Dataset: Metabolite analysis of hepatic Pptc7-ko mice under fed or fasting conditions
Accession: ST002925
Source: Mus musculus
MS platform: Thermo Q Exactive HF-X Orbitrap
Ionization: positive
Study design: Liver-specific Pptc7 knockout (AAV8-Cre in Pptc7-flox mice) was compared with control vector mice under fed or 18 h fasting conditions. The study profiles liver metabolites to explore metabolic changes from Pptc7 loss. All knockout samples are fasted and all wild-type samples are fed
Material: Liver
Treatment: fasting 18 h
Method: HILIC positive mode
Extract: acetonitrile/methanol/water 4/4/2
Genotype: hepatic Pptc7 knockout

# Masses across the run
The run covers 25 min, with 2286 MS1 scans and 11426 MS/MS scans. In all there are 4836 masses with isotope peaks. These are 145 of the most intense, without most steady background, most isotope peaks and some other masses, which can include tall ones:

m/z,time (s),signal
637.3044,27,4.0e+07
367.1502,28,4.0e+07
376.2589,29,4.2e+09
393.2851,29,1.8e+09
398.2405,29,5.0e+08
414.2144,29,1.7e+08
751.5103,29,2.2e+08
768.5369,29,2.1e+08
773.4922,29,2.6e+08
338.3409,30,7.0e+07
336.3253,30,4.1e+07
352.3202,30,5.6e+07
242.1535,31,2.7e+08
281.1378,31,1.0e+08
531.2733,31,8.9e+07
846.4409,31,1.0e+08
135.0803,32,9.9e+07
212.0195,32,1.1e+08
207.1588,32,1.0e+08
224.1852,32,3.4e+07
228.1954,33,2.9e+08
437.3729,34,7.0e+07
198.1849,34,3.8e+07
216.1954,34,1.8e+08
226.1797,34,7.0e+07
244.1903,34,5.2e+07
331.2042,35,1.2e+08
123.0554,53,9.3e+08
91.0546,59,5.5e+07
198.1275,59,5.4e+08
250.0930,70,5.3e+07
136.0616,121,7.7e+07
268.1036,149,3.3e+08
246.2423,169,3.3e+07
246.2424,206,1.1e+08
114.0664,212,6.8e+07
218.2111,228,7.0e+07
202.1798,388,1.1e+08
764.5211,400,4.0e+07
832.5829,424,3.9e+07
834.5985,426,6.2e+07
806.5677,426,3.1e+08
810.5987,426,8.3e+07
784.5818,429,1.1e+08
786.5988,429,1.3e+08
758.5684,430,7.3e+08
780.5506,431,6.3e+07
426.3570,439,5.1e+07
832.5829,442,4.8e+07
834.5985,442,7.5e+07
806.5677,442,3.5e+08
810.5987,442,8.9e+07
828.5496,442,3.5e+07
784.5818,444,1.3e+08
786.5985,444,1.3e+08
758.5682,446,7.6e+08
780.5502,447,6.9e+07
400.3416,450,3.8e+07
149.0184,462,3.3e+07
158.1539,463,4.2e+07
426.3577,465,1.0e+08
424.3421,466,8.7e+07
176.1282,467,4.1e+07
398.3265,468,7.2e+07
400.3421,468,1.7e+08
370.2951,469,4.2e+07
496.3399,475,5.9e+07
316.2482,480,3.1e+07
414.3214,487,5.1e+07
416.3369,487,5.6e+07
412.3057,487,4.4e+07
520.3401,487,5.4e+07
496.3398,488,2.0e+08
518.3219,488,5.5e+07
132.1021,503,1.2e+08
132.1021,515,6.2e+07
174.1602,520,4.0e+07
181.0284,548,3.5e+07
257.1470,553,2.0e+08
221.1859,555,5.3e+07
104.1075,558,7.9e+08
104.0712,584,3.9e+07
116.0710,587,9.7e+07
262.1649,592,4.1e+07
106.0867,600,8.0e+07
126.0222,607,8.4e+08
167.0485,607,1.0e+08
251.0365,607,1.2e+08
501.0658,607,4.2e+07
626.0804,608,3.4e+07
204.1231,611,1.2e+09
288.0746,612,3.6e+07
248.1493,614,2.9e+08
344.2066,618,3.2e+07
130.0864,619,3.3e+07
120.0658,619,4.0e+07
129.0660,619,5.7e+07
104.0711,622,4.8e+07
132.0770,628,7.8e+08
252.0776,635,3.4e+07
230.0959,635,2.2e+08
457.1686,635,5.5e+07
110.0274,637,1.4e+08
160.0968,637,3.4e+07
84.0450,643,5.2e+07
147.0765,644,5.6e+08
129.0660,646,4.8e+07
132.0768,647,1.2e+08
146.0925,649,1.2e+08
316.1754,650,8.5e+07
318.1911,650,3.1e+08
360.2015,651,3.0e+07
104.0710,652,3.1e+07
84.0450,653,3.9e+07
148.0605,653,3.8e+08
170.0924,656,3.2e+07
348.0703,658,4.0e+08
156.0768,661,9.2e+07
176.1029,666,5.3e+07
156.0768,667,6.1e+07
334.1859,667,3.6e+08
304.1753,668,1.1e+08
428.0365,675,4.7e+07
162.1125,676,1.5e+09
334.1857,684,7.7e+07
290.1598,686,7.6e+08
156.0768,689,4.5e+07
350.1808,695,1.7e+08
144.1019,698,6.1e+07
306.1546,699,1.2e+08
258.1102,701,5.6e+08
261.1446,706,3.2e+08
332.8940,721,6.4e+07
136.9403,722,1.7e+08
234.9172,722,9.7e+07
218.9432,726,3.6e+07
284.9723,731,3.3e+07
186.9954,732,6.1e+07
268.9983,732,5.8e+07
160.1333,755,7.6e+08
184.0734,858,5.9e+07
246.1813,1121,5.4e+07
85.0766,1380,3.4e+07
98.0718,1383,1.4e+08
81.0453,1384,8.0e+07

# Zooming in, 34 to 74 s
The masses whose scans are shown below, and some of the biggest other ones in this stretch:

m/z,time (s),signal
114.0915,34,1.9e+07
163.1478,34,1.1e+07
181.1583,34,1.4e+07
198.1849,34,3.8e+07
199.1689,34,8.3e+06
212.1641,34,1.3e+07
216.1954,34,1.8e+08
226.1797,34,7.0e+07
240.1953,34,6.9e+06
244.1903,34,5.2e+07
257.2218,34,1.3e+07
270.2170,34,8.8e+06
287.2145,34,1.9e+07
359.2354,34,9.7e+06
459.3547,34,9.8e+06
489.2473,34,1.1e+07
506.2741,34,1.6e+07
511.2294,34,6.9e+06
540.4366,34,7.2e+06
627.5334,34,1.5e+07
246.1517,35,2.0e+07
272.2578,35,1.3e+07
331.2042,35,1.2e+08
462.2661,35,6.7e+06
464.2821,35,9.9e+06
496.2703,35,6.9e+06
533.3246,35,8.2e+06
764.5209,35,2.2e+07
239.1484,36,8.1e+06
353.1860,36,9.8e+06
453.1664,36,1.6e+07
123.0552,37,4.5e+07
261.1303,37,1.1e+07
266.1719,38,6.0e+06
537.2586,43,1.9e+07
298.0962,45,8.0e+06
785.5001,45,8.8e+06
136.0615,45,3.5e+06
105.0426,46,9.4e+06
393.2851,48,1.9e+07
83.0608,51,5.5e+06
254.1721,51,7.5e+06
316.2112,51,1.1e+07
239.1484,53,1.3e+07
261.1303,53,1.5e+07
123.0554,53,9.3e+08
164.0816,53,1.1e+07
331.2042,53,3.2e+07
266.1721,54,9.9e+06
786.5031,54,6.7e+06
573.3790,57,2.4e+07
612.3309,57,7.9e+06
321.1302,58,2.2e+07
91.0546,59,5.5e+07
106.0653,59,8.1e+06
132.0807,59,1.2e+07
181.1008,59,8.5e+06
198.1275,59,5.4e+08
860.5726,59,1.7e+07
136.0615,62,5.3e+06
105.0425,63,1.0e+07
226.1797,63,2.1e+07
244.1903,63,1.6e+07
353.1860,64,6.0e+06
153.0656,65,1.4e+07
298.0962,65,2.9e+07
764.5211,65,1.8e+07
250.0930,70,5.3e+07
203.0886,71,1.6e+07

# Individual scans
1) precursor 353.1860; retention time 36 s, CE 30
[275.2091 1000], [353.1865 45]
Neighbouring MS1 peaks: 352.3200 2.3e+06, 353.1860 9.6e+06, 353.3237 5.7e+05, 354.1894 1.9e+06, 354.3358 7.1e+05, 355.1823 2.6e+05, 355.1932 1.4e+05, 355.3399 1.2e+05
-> The ion is C16H30N2NaO3S+. Confidence 0.94. Class: Carboxylic acids and derivatives. This ion alone may not settle the call.
Peak formulas, by exact mass: 275.2091 = C15H28N2NaO+ (loss of CH2O2S); 353.1865 = C16H30N2NaO3S+ (precursor)

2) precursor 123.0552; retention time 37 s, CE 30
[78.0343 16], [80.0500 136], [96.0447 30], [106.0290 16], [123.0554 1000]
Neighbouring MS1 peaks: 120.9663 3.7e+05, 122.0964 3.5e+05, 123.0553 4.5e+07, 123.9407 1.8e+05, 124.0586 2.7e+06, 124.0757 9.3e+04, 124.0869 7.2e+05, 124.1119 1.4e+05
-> [M+H]+ of C6H6N2O; probably Nicotinamide, NC(=O)c1cccnc1 or a near isomer. Confidence 0.73. Class: Pyridines and derivatives.
Chance of each structure for C6H6N2O [M+H]+: 0.22 Nicotinamide, NC(=O)c1cccnc1; 0.78 not listed
Peak formulas, by exact mass: 78.0343 = C5H4N+ (loss of CH3NO); 80.0500 = C5H6N+ (loss of HNCO); 96.0447 = C5H6NO+ (loss of HCN); 106.0290 = C6H4NO+ (loss of NH3); 123.0554 = C6H7N2O+ (precursor)

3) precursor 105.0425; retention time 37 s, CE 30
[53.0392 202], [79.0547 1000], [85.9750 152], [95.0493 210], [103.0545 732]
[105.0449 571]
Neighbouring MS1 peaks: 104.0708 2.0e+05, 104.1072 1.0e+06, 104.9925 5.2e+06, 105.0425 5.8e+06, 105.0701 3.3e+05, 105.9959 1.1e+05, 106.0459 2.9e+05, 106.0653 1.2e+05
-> The ion is C4H6N2Na+. This ion alone may not settle the call.

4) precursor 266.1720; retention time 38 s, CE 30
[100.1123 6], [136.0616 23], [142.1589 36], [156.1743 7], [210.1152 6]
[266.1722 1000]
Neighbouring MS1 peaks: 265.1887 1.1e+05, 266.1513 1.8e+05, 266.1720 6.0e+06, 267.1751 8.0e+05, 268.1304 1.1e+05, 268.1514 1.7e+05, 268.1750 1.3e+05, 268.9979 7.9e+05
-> The ion is C13H25NNaO3+. This ion alone may not settle the call. Confidence 0.91.
Peak formulas, by exact mass: 100.1123 = C6H14N+; 142.1589 = C9H20N+; 156.1743 = C10H22N+; 266.1722 = C13H25NNaO3+ (precursor)

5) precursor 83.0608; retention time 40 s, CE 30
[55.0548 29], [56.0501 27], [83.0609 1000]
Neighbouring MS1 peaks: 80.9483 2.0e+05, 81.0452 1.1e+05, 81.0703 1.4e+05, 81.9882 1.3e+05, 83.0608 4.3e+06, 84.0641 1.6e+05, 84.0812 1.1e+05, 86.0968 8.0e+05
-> Ion C4H7N2+, likely [M+H]+ of C4H6N2; structure open.

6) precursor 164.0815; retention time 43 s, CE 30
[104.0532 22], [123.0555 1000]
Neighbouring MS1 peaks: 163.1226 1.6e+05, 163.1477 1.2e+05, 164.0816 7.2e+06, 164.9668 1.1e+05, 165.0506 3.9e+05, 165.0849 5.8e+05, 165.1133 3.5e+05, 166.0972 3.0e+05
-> The ion is C8H10N3O+. Confidence 0.98.
Peak formulas, by exact mass: 123.0555 = C6H7N2O+ (loss of C2H3N)

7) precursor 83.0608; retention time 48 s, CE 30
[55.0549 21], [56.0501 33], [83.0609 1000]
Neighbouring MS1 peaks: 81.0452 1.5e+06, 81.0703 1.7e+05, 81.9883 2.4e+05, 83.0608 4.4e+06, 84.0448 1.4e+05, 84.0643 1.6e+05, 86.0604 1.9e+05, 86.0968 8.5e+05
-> Ion C4H7N2+, likely [M+H]+ of C4H6N2; structure open. Confidence 0.93.
Chance of each structure for C4H6N2 [M+H]+: 0.12 Fomepizole, Cc1cn[nH]c1; 0.05 4-methylimidazole, Cc1cnc[nH]1; 0.04 N-methylpyrazole, Cn1cccn1; 0.03 5-methyl-1H-pyrazole, Cc1ccn[nH]1; 0.03 1-Methylimidazole, Cn1ccnc1; 0.73 not listed
Peak formulas, by exact mass: 56.0501 = C3H6N+ (loss of HCN); 83.0609 = C4H7N2+ (precursor)

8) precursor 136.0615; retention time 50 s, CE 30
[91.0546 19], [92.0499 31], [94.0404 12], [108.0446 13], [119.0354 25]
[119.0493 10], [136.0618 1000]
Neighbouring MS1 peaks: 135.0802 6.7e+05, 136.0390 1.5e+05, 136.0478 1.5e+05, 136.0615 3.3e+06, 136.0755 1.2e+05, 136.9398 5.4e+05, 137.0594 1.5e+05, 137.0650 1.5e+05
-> The ion is C5H6N5+.

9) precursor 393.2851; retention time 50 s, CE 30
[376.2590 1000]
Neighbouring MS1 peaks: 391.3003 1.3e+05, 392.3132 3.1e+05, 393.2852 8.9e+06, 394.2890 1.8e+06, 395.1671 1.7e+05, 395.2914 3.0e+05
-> Best ion formula, uncertain: C21H37N4O3+. Confidence 0.68.
Chance of each structure for C21H33N3O3 [M+NH4]+: 0.50 CC(C)(C)C(=O)Nc1cc(NC(=O)C(C)(C)C)cc(NC(=O)C(C)(C)C)c1; 0.50 not listed
Peak formulas, by exact mass: 376.2590 = C21H34N3O3+ (loss of NH3)

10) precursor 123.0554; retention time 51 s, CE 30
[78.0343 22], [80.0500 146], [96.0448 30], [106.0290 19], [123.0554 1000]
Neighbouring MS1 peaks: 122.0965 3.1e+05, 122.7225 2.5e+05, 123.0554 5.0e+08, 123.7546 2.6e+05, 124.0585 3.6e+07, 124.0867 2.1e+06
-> [M+H]+ of C6H6N2O; probably Nicotinamide, NC(=O)c1cccnc1 or a near isomer. Confidence 0.73. Class: Pyridines and derivatives.
Chance of each structure for C6H6N2O [M+H]+: 0.45 Nicotinamide, NC(=O)c1cccnc1; 0.55 not listed
Peak formulas, by exact mass: 78.0343 = C5H4N+ (loss of CH3NO); 80.0500 = C5H6N+ (loss of HNCO); 96.0448 = C5H6NO+ (loss of HCN); 106.0290 = C6H4NO+ (loss of NH3); 123.0554 = C6H7N2O+ (precursor)

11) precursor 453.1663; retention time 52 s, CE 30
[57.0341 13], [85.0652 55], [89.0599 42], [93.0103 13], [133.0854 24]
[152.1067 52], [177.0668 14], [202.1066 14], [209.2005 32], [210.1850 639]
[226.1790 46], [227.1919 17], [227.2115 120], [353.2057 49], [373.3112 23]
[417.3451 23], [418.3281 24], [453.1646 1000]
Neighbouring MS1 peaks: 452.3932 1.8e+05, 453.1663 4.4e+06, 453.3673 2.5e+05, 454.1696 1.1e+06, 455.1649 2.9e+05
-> Fragments with one fitting formula: 89.0599 C4H9O2+, 85.0652 C5H9O+. Formula: undetermined. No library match.

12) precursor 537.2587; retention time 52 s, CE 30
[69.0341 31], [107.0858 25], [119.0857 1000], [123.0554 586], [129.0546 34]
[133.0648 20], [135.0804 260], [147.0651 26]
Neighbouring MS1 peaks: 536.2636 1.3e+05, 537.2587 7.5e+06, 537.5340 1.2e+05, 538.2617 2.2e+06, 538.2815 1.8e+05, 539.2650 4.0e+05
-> Fragments with one fitting formula: 119.0857 C9H11+. Tentative formulas, best first: C30H37N2O7+ 0.37. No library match.

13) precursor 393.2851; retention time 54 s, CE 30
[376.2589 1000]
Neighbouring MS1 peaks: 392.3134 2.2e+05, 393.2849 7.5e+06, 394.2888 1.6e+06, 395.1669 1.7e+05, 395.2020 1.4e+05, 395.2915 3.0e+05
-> Best ion formula, uncertain: C21H37N4O3+. Confidence 0.63.
Chance of each structure for C21H33N3O3 [M+NH4]+: 0.45 CC(C)(C)C(=O)Nc1cc(NC(=O)C(C)(C)C)cc(NC(=O)C(C)(C)C)c1; 0.55 not listed
Peak formulas, by exact mass: 376.2589 = C21H34N3O3+ (loss of NH3)

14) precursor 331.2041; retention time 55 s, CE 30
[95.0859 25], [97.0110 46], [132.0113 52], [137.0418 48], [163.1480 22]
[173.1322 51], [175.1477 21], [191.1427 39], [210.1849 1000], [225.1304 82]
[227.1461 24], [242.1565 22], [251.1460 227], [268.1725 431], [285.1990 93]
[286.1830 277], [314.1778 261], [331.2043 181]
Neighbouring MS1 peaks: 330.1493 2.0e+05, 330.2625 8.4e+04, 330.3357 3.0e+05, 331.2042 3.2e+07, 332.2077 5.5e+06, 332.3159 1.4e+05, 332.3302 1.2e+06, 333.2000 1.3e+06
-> The ion is C16H31N2O3S+. Confidence 0.96. Class: Carboxylic acids and derivatives.
Peak formulas, by exact mass: 97.0110 = C5H5S+; 132.0113 = C4H6NO2S+; 137.0418 = C8H9S+; 173.1322 = C13H17+; 210.1849 = C13H24NO+; 225.1304 = C13H21OS+; 251.1460 = C15H23OS+; 268.1725 = C15H26NOS+ (loss of CH5NO2); 285.1990 = C15H29N2OS+ (loss of CH2O2); 286.1830 = C15H28NO2S+ (loss of CH3NO); 314.1778 = C16H28NO3S+ (loss of NH3); 331.2043 = C16H31N2O3S+ (precursor)

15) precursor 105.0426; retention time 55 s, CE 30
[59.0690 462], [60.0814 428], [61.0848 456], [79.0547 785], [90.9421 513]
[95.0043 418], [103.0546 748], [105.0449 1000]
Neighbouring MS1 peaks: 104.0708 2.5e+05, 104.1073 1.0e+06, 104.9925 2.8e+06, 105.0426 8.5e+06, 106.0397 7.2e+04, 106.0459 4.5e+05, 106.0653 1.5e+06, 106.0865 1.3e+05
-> Best ion formula, uncertain: C4H6N2Na+. This ion alone may not settle the call.

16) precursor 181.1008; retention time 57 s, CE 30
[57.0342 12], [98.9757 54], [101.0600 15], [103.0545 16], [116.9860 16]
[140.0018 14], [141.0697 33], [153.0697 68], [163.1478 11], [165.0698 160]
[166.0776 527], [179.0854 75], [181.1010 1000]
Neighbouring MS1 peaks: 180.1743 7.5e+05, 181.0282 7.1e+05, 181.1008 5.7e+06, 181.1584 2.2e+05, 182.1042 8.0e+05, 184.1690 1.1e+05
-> The ion is C14H13+. Confidence 1.00.
Peak formulas, by exact mass: 141.0697 = C11H9+ (loss of C3H4); 153.0697 = C12H9+ (loss of C2H4); 165.0698 = C13H9+ (loss of CH4); 166.0776 = C13H10+•; 181.1010 = C14H13+ (precursor)

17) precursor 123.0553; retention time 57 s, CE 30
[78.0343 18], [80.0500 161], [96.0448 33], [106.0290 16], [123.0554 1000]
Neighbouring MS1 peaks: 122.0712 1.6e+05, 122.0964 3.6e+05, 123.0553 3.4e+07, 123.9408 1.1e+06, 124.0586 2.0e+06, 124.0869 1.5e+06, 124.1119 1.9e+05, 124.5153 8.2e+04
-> [M+H]+ of C6H6N2O; probably Nicotinamide, NC(=O)c1cccnc1 or a near isomer. Confidence 0.73. Class: Pyridines and derivatives.
Chance of each structure for C6H6N2O [M+H]+: 0.45 Nicotinamide, NC(=O)c1cccnc1; 0.55 not listed
Peak formulas, by exact mass: 78.0343 = C5H4N+ (loss of CH3NO); 80.0500 = C5H6N+ (loss of HNCO); 96.0448 = C5H6NO+ (loss of HCN); 106.0290 = C6H4NO+ (loss of NH3); 123.0554 = C6H7N2O+ (precursor)

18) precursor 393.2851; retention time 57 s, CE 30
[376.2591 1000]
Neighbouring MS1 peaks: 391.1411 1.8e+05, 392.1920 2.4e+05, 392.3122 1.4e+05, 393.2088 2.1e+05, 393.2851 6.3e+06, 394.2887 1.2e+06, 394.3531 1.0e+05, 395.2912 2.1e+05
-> Tentatively CC(C)(C)C(=O)Nc1cc(NC(=O)C(C)(C)C)cc(NC(=O)C(C)(C)C)c1 (C21H33N3O3, [M+NH4]+). Confidence 0.55. Class: Benzene and substituted derivatives. A better scan would help confirm this.
Chance of each structure for C21H33N3O3 [M+NH4]+: 0.55 CC(C)(C)C(=O)Nc1cc(NC(=O)C(C)(C)C)cc(NC(=O)C(C)(C)C)c1; 0.45 not listed
Peak formulas, by exact mass: 376.2591 = C21H34N3O3+ (loss of NH3)

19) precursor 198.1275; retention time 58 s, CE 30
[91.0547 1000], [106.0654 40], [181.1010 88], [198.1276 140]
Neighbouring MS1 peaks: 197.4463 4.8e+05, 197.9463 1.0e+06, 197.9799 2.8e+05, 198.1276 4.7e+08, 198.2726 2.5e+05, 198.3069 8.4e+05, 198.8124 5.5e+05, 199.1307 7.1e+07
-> The ion is C14H16N+. Confidence 1.00. Class: Benzene and substituted derivatives.
Peak formulas, by exact mass: 91.0547 = C7H7+; 106.0654 = C7H8N+ (loss of C7H8); 181.1010 = C14H13+ (loss of NH3); 198.1276 = C14H16N+ (precursor)

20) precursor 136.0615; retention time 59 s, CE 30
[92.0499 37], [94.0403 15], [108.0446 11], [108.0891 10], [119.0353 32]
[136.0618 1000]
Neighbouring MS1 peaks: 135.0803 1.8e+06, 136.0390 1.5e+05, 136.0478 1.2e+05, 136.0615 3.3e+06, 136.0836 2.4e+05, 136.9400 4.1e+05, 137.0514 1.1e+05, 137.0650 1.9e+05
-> The ion is C5H6N5+.

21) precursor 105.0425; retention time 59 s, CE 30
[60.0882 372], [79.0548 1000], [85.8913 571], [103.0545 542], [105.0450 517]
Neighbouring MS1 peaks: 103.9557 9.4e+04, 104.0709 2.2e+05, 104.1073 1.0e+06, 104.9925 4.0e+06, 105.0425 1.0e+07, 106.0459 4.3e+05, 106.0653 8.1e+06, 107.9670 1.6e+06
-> The ion is C4H6N2Na+. This ion alone may not settle the call.

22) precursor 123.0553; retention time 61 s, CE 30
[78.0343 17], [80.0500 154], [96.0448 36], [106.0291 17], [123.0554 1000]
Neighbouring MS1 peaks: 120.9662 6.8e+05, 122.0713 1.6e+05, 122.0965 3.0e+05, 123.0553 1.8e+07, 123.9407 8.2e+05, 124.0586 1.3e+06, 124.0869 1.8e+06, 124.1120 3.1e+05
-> [M+H]+ of C6H6N2O; probably Nicotinamide, NC(=O)c1cccnc1 or a near isomer. Confidence 0.73. Class: Pyridines and derivatives.
Chance of each structure for C6H6N2O [M+H]+: 0.45 Nicotinamide, NC(=O)c1cccnc1; 0.55 not listed
Peak formulas, by exact mass: 78.0343 = C5H4N+ (loss of CH3NO); 80.0500 = C5H6N+ (loss of HNCO); 96.0448 = C5H6NO+ (loss of HCN); 106.0291 = C6H4NO+ (loss of NH3); 123.0554 = C6H7N2O+ (precursor)

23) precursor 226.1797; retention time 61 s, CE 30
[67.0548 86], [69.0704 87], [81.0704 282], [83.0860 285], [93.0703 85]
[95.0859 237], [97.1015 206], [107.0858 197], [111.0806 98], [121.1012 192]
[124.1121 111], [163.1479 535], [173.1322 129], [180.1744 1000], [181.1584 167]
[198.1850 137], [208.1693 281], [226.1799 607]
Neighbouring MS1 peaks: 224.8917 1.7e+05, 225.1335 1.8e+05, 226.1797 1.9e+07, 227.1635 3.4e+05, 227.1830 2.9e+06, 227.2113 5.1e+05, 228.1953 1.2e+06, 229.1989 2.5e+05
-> The ion is C13H24NO2+. Confidence 1.00.
Peak formulas, by exact mass: 67.0548 = C5H7+; 69.0704 = C5H9+; 81.0704 = C6H9+; 83.0860 = C6H11+; 93.0703 = C7H9+; 95.0859 = C7H11+; 97.1015 = C7H13+; 107.0858 = C8H11+; 111.0806 = C7H11O+; 121.1012 = C9H13+; 124.1121 = C8H14N+; 163.1479 = C12H19+ (loss of CH5NO2); 173.1322 = C13H17+ (loss of 2 H2O + NH3); 180.1744 = C12H22N+ (loss of CH2O2); 181.1584 = C12H21O+ (loss of CH3NO); 198.1850 = C12H24NO+ (loss of CO); 208.1693 = C13H22NO+ (loss of H2O); 226.1799 = C13H24NO2+ (precursor)

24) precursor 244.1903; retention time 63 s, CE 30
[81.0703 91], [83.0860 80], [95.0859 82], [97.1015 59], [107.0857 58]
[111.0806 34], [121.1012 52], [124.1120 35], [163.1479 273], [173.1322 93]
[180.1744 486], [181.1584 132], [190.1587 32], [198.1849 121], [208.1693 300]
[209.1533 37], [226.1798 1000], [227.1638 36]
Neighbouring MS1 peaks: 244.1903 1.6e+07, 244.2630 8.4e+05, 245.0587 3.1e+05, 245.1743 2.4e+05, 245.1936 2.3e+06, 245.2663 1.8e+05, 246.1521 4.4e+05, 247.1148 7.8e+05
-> Ion C13H26NO3+, likely [M+H]+ of C13H25NO3; structure open. Confidence 0.99. Class: Fatty Acyls.
Chance of each structure for C13H25NO3 [M+H]+: 0.21 13-amino-13-oxotridecanoic acid, NC(=O)CCCCCCCCCCCC(=O)O (in silico); 0.79 not listed
Peak formulas, by exact mass: 81.0703 = C6H9+; 83.0860 = C6H11+; 95.0859 = C7H11+; 97.1015 = C7H13+; 107.0857 = C8H11+; 121.1012 = C9H13+; 163.1479 = C12H19+; 173.1322 = C13H17+; 180.1744 = C12H22N+ (loss of CH2O2 + H2O); 181.1584 = C12H21O+ (loss of CH5NO2); 198.1849 = C12H24NO+ (loss of CH2O2); 208.1693 = C13H22NO+ (loss of 2 H2O); 226.1798 = C13H24NO2+ (loss of H2O)

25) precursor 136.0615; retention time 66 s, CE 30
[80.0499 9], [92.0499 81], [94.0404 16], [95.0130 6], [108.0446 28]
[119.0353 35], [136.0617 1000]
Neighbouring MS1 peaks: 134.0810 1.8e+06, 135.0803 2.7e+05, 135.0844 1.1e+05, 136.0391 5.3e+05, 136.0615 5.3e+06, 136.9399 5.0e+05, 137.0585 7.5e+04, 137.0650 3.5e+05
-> The ion is C5H6N5+.

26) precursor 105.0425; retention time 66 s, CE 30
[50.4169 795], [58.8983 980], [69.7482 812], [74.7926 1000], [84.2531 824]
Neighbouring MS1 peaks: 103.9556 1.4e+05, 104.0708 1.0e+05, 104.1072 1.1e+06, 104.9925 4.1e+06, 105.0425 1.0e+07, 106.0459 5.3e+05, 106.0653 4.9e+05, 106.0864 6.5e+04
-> Best ion formula, uncertain: C4H6N2Na+. This ion alone may not settle the call.

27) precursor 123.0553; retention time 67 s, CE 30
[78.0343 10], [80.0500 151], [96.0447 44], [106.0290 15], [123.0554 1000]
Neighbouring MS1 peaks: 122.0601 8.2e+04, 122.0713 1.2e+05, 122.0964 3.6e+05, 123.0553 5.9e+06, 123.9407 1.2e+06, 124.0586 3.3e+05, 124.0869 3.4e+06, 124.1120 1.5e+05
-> [M+H]+ of C6H6N2O; probably Nicotinamide, NC(=O)c1cccnc1 or a near isomer. Confidence 0.73. Class: Pyridines and derivatives.
Chance of each structure for C6H6N2O [M+H]+: 0.45 Nicotinamide, NC(=O)c1cccnc1; 0.55 not listed
Peak formulas, by exact mass: 78.0343 = C5H4N+ (loss of CH3NO); 80.0500 = C5H6N+ (loss of HNCO); 96.0447 = C5H6NO+ (loss of HCN); 106.0290 = C6H4NO+ (loss of NH3); 123.0554 = C6H7N2O+ (precursor)

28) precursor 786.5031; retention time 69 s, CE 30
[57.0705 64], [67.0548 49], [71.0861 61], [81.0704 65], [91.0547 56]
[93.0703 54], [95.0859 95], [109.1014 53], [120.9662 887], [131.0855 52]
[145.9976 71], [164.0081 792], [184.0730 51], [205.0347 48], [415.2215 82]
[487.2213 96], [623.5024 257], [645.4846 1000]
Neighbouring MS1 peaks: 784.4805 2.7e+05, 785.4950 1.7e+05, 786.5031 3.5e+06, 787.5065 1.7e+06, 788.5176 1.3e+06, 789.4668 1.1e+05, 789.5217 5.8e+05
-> The ion is C43H74NNaO8P+.

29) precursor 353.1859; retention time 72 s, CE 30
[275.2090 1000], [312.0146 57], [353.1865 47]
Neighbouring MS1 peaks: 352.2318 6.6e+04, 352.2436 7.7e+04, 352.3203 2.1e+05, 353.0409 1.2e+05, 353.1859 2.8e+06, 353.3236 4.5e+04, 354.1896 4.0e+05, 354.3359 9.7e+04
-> The ion is C16H30N2NaO3S+. Confidence 0.94. Class: Carboxylic acids and derivatives. This ion alone may not settle the call.
Peak formulas, by exact mass: 275.2090 = C15H28N2NaO+ (loss of CH2O2S); 353.1865 = C16H30N2NaO3S+ (precursor)

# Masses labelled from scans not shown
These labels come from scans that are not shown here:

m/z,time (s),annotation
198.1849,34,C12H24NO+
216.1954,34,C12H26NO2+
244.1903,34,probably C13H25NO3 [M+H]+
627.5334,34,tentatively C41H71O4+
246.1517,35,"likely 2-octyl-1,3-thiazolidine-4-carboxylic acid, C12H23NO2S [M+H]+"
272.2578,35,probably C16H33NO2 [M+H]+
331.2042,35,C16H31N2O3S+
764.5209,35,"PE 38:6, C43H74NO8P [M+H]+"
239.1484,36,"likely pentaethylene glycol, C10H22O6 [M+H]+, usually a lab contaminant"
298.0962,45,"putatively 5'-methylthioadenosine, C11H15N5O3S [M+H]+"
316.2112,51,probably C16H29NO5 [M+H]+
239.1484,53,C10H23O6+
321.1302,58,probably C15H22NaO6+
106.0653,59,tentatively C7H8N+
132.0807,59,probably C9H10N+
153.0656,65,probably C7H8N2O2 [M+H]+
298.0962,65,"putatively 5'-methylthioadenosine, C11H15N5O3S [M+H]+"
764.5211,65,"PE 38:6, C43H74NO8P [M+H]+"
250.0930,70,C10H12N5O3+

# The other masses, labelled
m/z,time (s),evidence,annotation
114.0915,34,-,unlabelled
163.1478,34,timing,probably [M+H-2H2O]+ of the molecule that gives 216.1954 (C12H22O2)
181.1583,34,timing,probably [M+H-H2O]+ of the molecule that gives 216.1954 (C12H22O2)
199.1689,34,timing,probably [M+H]+ of the molecule that gives 216.1954 (C12H22O2)
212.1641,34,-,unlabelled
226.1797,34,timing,probably [M+H-H2O]+ of the molecule that gives 244.1903 (C13H25NO3)
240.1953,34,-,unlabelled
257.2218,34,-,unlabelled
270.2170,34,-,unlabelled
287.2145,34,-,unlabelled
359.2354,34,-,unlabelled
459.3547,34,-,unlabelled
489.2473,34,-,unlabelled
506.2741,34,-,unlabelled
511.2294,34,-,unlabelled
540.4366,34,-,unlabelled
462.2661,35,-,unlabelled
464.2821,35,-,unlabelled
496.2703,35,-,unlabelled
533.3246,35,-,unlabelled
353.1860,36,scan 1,probably C16H30N2NaO3S+
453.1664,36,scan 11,unlabelled
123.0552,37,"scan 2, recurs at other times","likely Nicotinamide or an isomer, C6H6N2O [M+H]+ (perhaps background, or a peak's tail)"
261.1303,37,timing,"probably [M+Na]+ of the molecule that gives 239.1484 (likely pentaethylene glycol), usually a lab contaminant"
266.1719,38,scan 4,probably C13H25NNaO3+
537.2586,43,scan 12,unlabelled
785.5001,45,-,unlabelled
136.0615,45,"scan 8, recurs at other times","probably C5H6N5+ (perhaps background, or a peak's tail)"
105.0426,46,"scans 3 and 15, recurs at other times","probably C4H6N2Na+ (perhaps background, or a peak's tail)"
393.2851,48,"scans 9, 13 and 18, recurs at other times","tentatively CC(C)(C)C(=O)Nc1cc(NC(=O)C(C)(C)C)cc(NC(=O)C(C)(C)C)c1, C21H33N3O3 [M+NH4]+, usually a lab contaminant (perhaps background, or a peak's tail)"
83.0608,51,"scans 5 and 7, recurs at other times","probably C4H6N2 [M+H]+ (perhaps background, or a peak's tail)"
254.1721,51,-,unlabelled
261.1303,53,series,"likely an ethoxylated polymer, one of a series 44.026 Da apart in neutral mass"
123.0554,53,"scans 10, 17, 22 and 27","likely Nicotinamide or an isomer, C6H6N2O [M+H]+"
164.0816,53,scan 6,C8H10N3O+
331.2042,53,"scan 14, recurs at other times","C16H31N2O3S+ (perhaps background, or a peak's tail)"
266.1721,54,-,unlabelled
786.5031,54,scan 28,probably C43H74NNaO8P+
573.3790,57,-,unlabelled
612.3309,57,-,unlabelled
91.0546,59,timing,probably an in-source fragment of the molecule that gives 198.1275 (C14H16N+)
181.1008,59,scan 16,C14H13+
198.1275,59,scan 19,C14H16N+
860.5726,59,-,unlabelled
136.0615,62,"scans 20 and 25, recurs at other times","probably C5H6N5+ (perhaps background, or a peak's tail)"
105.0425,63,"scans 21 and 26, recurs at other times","probably C4H6N2Na+ (perhaps background, or a peak's tail)"
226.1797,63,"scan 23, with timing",probably [M+H-H2O]+ of the molecule that gives 244.1903 (C13H25NO3)
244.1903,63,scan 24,probably C13H25NO3 [M+H]+
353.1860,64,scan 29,probably C16H30N2NaO3S+
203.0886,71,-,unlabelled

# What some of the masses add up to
- At 34 s, 2 masses probably come from one molecule, C13H25NO3: 244.1903 [M+H]+ and 226.1797 [M+H-H2O]+.
- At 34 s, 4 masses probably come from one molecule, C12H22O2: 216.1954 [M+NH4]+, 199.1689 [M+H]+, 181.1583 [M+H-H2O]+ and 163.1478 [M+H-2H2O]+.
- At 36 s, 2 masses probably come from one molecule, likely pentaethylene glycol (C10H22O6), usually a lab contaminant: 239.1484 [M+H]+ and 261.1303 [M+Na]+.
- At 63 s, 2 masses probably come from one molecule, C13H25NO3: 244.1903 [M+H]+ and 226.1797 [M+H-H2O]+.